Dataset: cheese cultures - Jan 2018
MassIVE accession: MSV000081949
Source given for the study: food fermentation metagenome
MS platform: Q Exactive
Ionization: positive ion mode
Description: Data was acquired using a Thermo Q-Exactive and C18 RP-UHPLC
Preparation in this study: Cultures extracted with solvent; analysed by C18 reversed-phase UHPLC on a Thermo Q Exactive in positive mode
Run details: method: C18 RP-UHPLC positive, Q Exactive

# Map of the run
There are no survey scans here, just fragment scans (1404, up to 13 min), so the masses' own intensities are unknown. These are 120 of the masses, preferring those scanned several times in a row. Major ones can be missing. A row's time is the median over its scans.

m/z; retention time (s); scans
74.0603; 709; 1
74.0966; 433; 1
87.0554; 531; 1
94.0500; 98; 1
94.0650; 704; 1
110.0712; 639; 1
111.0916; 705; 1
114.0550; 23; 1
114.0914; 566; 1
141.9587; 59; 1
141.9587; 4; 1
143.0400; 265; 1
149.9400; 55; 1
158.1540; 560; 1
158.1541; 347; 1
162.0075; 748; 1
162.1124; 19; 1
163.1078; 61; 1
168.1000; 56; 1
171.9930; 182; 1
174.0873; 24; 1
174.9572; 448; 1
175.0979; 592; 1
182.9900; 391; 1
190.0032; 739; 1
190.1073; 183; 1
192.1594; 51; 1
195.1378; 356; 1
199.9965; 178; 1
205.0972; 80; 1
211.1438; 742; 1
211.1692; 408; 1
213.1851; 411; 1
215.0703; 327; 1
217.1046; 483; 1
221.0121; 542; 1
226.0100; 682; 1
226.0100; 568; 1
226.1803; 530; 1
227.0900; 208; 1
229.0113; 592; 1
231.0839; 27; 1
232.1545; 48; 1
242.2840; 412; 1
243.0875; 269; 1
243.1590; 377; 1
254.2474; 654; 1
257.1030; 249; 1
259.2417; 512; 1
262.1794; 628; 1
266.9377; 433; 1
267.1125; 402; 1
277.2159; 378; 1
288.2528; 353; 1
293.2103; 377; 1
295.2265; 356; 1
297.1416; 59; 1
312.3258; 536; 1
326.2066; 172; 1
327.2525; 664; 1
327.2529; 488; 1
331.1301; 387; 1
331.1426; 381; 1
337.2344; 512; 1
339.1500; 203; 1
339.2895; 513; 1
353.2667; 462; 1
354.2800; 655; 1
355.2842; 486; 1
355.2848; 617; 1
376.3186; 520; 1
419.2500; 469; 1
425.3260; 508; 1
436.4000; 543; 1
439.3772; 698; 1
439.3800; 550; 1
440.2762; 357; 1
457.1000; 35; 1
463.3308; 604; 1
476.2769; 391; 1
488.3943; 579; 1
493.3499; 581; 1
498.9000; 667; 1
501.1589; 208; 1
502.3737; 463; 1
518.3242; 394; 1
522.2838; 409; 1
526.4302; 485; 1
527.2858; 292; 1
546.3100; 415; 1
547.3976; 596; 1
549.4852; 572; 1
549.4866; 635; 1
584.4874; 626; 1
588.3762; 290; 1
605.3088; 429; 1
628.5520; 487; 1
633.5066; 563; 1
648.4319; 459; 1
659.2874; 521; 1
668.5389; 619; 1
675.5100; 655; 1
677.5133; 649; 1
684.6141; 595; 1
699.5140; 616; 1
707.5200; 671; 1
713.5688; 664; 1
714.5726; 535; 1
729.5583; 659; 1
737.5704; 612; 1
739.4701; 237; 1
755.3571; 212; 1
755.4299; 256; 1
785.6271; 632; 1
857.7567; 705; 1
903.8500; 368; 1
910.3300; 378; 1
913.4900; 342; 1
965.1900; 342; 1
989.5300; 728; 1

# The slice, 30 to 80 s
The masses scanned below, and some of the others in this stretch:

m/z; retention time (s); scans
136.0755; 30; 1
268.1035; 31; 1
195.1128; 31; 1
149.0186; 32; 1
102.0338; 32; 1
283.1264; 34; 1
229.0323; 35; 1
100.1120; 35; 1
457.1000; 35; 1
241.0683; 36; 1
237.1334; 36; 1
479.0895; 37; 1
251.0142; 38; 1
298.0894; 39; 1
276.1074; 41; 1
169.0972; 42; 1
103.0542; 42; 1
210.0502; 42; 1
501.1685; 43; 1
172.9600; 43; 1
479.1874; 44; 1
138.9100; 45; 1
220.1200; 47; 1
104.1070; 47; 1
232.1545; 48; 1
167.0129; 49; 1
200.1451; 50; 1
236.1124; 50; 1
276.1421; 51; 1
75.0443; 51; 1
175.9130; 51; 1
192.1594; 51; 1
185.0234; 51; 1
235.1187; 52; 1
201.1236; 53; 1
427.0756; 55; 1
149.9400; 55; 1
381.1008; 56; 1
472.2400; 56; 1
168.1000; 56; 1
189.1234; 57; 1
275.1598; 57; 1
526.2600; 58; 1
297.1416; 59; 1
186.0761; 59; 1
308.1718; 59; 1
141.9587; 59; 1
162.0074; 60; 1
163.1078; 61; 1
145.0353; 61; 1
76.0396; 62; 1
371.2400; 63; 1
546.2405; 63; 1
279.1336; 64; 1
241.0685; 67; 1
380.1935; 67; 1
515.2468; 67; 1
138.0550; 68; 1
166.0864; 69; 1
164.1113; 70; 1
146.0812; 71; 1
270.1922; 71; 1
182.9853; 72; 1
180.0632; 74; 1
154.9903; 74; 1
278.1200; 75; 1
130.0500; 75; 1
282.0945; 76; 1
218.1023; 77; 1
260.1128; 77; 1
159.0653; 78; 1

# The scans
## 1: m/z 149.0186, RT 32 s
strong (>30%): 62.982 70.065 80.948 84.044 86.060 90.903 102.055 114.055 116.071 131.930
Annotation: Reads as inorganic or metal-containing ion.

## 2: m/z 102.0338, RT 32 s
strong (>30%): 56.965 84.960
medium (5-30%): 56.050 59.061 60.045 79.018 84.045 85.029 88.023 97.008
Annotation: Not annotated.

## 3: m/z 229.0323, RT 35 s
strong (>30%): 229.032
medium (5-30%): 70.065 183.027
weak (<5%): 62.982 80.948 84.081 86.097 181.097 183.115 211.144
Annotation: Precursor loses CH2O2 to 183.027.

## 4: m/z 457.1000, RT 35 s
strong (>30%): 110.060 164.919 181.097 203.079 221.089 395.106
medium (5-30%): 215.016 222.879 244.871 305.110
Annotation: Candidate ion formulas, none certain: C21H21N4O4S2+ 0.12. By mass alone: 110.060 C6H8NO+.

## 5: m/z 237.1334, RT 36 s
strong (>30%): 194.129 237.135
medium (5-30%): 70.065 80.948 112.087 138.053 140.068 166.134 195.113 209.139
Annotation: Ion formula probably C11H17N4O2+.
Fragment ions:
70.065 = C4H8N+ (loss of C7H9N3O2)
112.087 = C5H10N3+ (loss of C6H7NO2)
166.134 = C9H16N3+ (loss of C2HNO2)
194.129 = C10H16N3O+ (loss of HNCO)
195.113 = C10H15N2O2+ (loss of CH2N2)
209.139 = C10H17N4O+ (loss of CO)
237.135 = C11H17N4O2+ (precursor)

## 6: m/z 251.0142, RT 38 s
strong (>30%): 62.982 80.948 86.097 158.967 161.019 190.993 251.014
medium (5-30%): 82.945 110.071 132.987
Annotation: Precursor loses C2H4O2 to 190.993.

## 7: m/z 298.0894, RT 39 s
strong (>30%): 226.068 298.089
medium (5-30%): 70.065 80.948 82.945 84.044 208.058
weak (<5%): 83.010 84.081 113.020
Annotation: Likely formula C11H17NO7 ([M+Na]+, ion C11H17NNaO7+).
Fragment ions:
70.065 = C4H8N+
83.010 = C2H4NaO2+
84.044 = C4H6NO+
84.081 = C5H10N+
113.020 = C3H6NaO3+ (loss of C8H11NO4)
208.058 = C8H11NNaO4+ (loss of C3H6O3)
226.068 = C8H13NNaO5+ (loss of C3H4O2)
298.089 = C11H17NNaO7+ (precursor)
Chance of each structure for C11H17NO7 [M+Na]+:
CC(O)=NC1C2OCC(O2)C(O)C1OC(C)C(=O)O (13%)
CC(=O)NC1C2COC(O2)C(O)C1OC(C)C(=O)O (4%)
not listed (83%)

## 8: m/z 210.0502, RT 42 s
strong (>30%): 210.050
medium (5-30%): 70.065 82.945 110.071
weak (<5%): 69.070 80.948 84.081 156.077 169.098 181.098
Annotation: By mass alone: 110.071 C5H8N3+.

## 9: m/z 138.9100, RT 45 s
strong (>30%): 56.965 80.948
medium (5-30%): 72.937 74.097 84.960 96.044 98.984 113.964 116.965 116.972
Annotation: Reads as inorganic or metal-containing ion.

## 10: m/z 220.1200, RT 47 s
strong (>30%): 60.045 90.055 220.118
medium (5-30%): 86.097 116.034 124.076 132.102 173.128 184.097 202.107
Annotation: By mass alone: 86.097 C5H12N+, 60.045 C2H6NO+.

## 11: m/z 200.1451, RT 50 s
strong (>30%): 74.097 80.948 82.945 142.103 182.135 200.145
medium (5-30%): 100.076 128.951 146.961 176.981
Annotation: Precursor loses H2O to 182.135. By mass alone: 74.097 C4H12N+.

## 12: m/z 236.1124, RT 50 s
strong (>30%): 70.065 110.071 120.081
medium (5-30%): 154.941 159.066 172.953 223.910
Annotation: Ion formula probably C9H18NO6+. Another ion of the same compound would help confirm this.
Fragment ions:
159.066 = C7H11O4+ (loss of C2H7NO2)

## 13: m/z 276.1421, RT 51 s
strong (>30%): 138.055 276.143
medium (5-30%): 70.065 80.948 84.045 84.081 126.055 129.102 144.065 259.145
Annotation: [M+Na]+ of C11H19N5O2; a weak lead is Verpacamide A, NC(N)=NCCCC1NC(=O)C2CCCN2C1=O or something close to it. Another ion of the same compound would help confirm this.
Fragment ions:
70.065 = C4H8N+
84.045 = C4H6NO+ (loss of C7H13N4NaO)
84.081 = C5H10N+ (loss of C6H9N4NaO2)
126.055 = C6H8NO2+ (loss of C5H11N4Na)
129.102 = C6H13N2O+ (loss of C5H6N3NaO)
138.055 = C7H8NO2+ (loss of C4H11N4Na)
276.143 = C11H19N5NaO2+ (precursor)

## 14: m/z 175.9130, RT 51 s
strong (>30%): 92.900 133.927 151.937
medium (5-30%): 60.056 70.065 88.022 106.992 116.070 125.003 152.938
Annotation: Reads as inorganic or metal-containing ion.

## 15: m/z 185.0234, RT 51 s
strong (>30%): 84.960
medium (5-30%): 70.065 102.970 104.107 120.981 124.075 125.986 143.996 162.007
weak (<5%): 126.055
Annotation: Reads as calcium adduct ion (CaC5H9N2O3+).

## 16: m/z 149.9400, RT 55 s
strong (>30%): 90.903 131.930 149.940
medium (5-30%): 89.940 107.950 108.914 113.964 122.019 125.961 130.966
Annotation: Reads as inorganic or metal-containing ion.

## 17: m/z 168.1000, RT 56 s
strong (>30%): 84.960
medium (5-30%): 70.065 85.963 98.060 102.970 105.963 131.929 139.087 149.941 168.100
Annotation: By mass alone: 139.087 C7H11N2O+, 98.060 C5H8NO+, 70.065 C4H8N+.

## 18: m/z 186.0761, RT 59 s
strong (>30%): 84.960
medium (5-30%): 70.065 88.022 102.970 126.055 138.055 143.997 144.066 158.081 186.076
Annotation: The ion is C8H12NO4+. Much of the strong signal is not assigned to this ion.

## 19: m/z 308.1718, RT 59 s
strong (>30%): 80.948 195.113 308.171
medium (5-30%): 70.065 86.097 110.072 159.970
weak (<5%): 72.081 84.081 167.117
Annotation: By mass alone: 86.097 C5H12N+, 70.065 C4H8N+.

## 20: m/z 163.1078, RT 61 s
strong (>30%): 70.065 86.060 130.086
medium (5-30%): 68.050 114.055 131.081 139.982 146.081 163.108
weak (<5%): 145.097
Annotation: The ion is C6H15N2O3+. Likely class: Carboxylic acids and derivatives. Possibly formed in the source.
Fragment ions:
68.050 = C4H6N+
70.065 = C4H8N+ (loss of C2H7NO3)
86.060 = C4H8NO+ (loss of C2H7NO2)
114.055 = C5H8NO2+
131.081 = C5H11N2O2+ (loss of CH4O)
145.097 = C6H13N2O2+ (loss of H2O)
146.081 = C6H12NO3+ (loss of NH3)
163.108 = C6H15N2O3+ (precursor)

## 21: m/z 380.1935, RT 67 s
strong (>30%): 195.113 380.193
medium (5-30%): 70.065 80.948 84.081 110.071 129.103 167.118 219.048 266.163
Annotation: By mass alone: 167.118 C9H15N2O+, 129.103 C6H13N2O+, 110.071 C5H8N3+, 84.081 C5H10N+, 70.065 C4H8N+.

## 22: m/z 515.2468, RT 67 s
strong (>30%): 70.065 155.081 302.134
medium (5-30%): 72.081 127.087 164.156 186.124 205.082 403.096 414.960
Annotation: Likely formula C21H34N6O9 ([M+H]+, ion C21H35N6O9+).
Fragment ions:
70.065 = C4H8N+
72.081 = C4H10N+
127.087 = C6H11N2O+
155.081 = C7H11N2O2+
186.124 = C8H16N3O2+
205.082 = C7H13N2O5+
302.134 = C12H20N3O6+
Chance of each structure for C21H34N6O9 [M+H]+:
CC(C)C(NC(=O)C(N)CC(N)=O)C(=O)N1CCCC1C(=O)NCC(=O)NC(CCC(=O)O)C(=O)O (in silico) (21%)
not listed (79%)

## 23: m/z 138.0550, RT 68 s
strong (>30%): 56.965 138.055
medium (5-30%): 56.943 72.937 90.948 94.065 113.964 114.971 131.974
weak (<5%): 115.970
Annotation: The ion is C7H8NO2+.

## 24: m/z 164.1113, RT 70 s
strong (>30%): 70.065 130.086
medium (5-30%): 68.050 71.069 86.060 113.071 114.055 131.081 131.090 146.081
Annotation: Likely formula C6H14N2O3 ([M+H]+, ion C6H15N2O3+). Likely class: Carboxylic acids and derivatives. What was isolated is the M+1 isotope of that ion.

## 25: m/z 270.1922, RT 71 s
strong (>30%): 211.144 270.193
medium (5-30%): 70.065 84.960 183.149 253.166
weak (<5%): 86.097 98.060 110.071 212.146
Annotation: [M+H]+ of C12H23N5O2; a weak lead is cyclo(L-Leu-Arg), CC(C)CC1NC(=O)C(CCCNC(=N)N)NC1=O or something close to it.
Fragment ions:
70.065 = C4H8N+
86.097 = C5H12N+ (loss of C7H12N4O2)
98.060 = C5H8NO+ (loss of C7H16N4O)
110.071 = C5H8N3+ (loss of C7H16N2O2)
183.149 = C10H19N2O+ (loss of C2H5N3O)
211.144 = C11H19N2O2+ (loss of CH5N3)
253.166 = C12H21N4O2+ (loss of NH3)
270.193 = C12H24N5O2+ (precursor)
Chance of each structure for C12H23N5O2 [M+H]+:
cyclo(L-Leu-Arg), CC(C)CC1NC(=O)C(CCCNC(=N)N)NC1=O (36%)
CCC(C)C1NC(=O)C(CCCNC(=N)N)NC1=O (in silico) (8%)
not listed (56%)

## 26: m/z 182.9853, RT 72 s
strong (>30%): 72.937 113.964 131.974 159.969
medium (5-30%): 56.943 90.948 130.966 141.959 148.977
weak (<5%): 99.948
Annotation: Reads as inorganic or metal-containing ion.

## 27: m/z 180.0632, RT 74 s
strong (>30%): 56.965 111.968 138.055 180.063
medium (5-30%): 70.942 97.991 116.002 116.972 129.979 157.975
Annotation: By mass alone: 138.055 C7H8NO2+.

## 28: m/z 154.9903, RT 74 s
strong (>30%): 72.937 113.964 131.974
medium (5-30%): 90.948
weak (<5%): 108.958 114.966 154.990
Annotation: Reads as inorganic or metal-containing ion.

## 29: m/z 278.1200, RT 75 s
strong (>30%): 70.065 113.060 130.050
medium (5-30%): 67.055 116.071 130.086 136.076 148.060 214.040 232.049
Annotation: By mass alone: 136.076 C8H10NO+, 116.071 C5H10NO2+, 113.060 C6H9O2+, 70.065 C4H8N+, 67.055 C5H7+.

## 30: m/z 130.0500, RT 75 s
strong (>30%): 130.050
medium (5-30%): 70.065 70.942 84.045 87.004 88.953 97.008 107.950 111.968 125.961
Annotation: The ion is C5H8NO3+. A better scan would help confirm this.

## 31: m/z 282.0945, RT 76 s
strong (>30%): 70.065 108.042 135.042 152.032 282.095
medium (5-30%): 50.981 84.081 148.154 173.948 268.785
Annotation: Ion formula probably C11H17NNaO6+.
Fragment ions:
70.065 = C4H8N+
84.081 = C5H10N+ (loss of C6H7NaO6)
108.042 = C4H7NNaO+ (loss of C7H10O5)
135.042 = C6H8NaO2+ (loss of C5H9NO4)
152.032 = C5H7NNaO3+ (loss of C6H10O3)
282.095 = C11H17NNaO6+ (precursor)

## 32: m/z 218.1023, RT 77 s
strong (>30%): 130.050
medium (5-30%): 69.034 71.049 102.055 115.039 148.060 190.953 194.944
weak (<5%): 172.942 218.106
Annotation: [M+H]+ of C9H15NO5; a weak lead is 2-(butanoylamino)pentanedioic acid, CCCC(=O)NC(CCC(=O)O)C(=O)O or something close to it. Likely class: Carboxylic acids and derivatives.
Fragment ions:
69.034 = C4H5O+ (loss of C5H11NO4)
71.049 = C4H7O+ (loss of C5H9NO4)
102.055 = C4H8NO2+ (loss of C5H8O3)
115.039 = C5H7O3+ (loss of C4H9NO2)
130.050 = C5H8NO3+ (loss of C4H8O2)
148.060 = C5H10NO4+ (loss of C4H6O)
Chance of each structure for C9H15NO5 [M+H]+:
2-(butanoylamino)pentanedioic acid, CCCC(=O)NC(CCC(=O)O)C(=O)O (48%)
not listed (52%)

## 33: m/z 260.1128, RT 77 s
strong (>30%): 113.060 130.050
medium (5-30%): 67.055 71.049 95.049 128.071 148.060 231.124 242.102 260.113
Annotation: The ion is C11H18NO6+.
Fragment ions:
67.055 = C5H7+ (loss of C6H11NO6)
71.049 = C4H7O+ (loss of C7H11NO5)
95.049 = C6H7O+ (loss of C5H11NO5)
113.060 = C6H9O2+ (loss of C5H9NO4)
128.071 = C6H10NO2+ (loss of C5H8O4)
130.050 = C5H8NO3+ (loss of C6H10O3)
148.060 = C5H10NO4+ (loss of C6H8O2)
242.102 = C11H16NO5+ (loss of H2O)
260.113 = C11H18NO6+ (precursor)

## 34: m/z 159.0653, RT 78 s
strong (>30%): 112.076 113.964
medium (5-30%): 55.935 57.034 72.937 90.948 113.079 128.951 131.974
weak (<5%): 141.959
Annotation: Ion formula probably C7H11O4+. This spectrum alone may not be enough to confirm it. Much of the strong signal is not assigned to this ion.

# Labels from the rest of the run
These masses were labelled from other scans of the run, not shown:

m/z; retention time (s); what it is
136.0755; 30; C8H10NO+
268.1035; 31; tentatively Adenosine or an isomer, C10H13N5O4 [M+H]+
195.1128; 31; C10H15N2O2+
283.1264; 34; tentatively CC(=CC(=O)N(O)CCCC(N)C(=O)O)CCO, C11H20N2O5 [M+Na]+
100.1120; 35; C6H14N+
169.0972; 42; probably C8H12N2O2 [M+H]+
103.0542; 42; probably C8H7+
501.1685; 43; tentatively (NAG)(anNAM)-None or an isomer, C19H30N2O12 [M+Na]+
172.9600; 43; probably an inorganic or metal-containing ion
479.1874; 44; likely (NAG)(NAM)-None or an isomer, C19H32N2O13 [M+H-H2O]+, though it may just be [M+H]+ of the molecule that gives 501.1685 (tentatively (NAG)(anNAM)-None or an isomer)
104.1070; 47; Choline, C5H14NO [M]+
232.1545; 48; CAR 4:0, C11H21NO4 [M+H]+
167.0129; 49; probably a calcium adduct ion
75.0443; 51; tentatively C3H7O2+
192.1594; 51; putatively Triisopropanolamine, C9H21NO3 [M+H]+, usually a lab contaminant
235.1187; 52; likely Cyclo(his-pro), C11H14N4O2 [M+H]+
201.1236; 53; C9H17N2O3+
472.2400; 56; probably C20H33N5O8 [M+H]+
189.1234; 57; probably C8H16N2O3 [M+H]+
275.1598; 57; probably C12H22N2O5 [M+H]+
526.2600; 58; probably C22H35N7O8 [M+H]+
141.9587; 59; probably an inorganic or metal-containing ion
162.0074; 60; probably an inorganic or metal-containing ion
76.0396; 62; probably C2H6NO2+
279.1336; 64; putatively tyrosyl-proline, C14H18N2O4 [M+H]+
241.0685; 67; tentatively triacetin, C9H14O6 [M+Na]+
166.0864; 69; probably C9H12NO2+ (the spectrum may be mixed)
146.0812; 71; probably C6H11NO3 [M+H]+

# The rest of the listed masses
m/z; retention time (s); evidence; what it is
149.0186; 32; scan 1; probably an inorganic or metal-containing ion
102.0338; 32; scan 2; unassigned
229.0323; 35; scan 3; unassigned
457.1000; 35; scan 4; unassigned
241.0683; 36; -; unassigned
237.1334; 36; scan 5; tentatively C11H17N4O2+
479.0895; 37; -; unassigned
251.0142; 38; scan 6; unassigned
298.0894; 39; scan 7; probably C11H17NO7 [M+Na]+
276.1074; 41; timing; probably [M+H]+ of the molecule that gives 298.0894 (C11H17NO7)
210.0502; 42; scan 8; unassigned
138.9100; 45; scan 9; probably an inorganic or metal-containing ion
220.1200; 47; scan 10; unassigned
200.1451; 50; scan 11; unassigned
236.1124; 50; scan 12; tentatively C9H18NO6+
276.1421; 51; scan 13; tentatively Verpacamide A or an isomer, C11H19N5O2 [M+Na]+
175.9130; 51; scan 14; probably an inorganic or metal-containing ion
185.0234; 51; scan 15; probably a calcium adduct ion
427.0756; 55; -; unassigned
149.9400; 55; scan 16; probably an inorganic or metal-containing ion
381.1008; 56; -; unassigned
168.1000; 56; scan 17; unassigned
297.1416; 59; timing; probably [M+Na]+ of the molecule that gives 275.1598 (C12H22N2O5)
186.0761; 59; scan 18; probably C8H12NO4+ (the spectrum may be mixed)
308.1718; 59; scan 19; unassigned
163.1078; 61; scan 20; C6H15N2O3+
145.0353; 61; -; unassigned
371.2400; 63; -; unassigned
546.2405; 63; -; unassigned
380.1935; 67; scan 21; unassigned
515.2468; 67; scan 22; probably C21H34N6O9 [M+H]+
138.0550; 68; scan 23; probably C7H8NO2+
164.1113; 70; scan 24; perhaps an isotope peak of C6H15N2O3+
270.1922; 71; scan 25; tentatively cyclo(L-Leu-Arg) or an isomer, C12H23N5O2 [M+H]+
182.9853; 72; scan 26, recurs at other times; probably an inorganic or metal-containing ion (perhaps background, or a peak's tail)
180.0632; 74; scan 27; unassigned
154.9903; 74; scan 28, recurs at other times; probably an inorganic or metal-containing ion (perhaps background, or a peak's tail)
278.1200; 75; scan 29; unassigned
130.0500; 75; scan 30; probably C5H8NO3+
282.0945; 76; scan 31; tentatively C11H17NNaO6+
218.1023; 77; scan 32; tentatively 2-(butanoylamino)pentanedioic acid or an isomer, C9H15NO5 [M+H]+
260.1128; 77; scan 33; C11H18NO6+
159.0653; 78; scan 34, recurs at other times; tentatively C7H11O4+ (the spectrum may be mixed) (perhaps background, or a peak's tail)

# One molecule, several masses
- At 39 s, 2 masses probably come from one molecule, C11H17NO7: 298.0894 [M+Na]+ and 276.1074 [M+H]+.
- At 57 s, 2 masses probably come from one molecule, C12H22N2O5: 275.1598 [M+H]+ and 297.1416 [M+Na]+.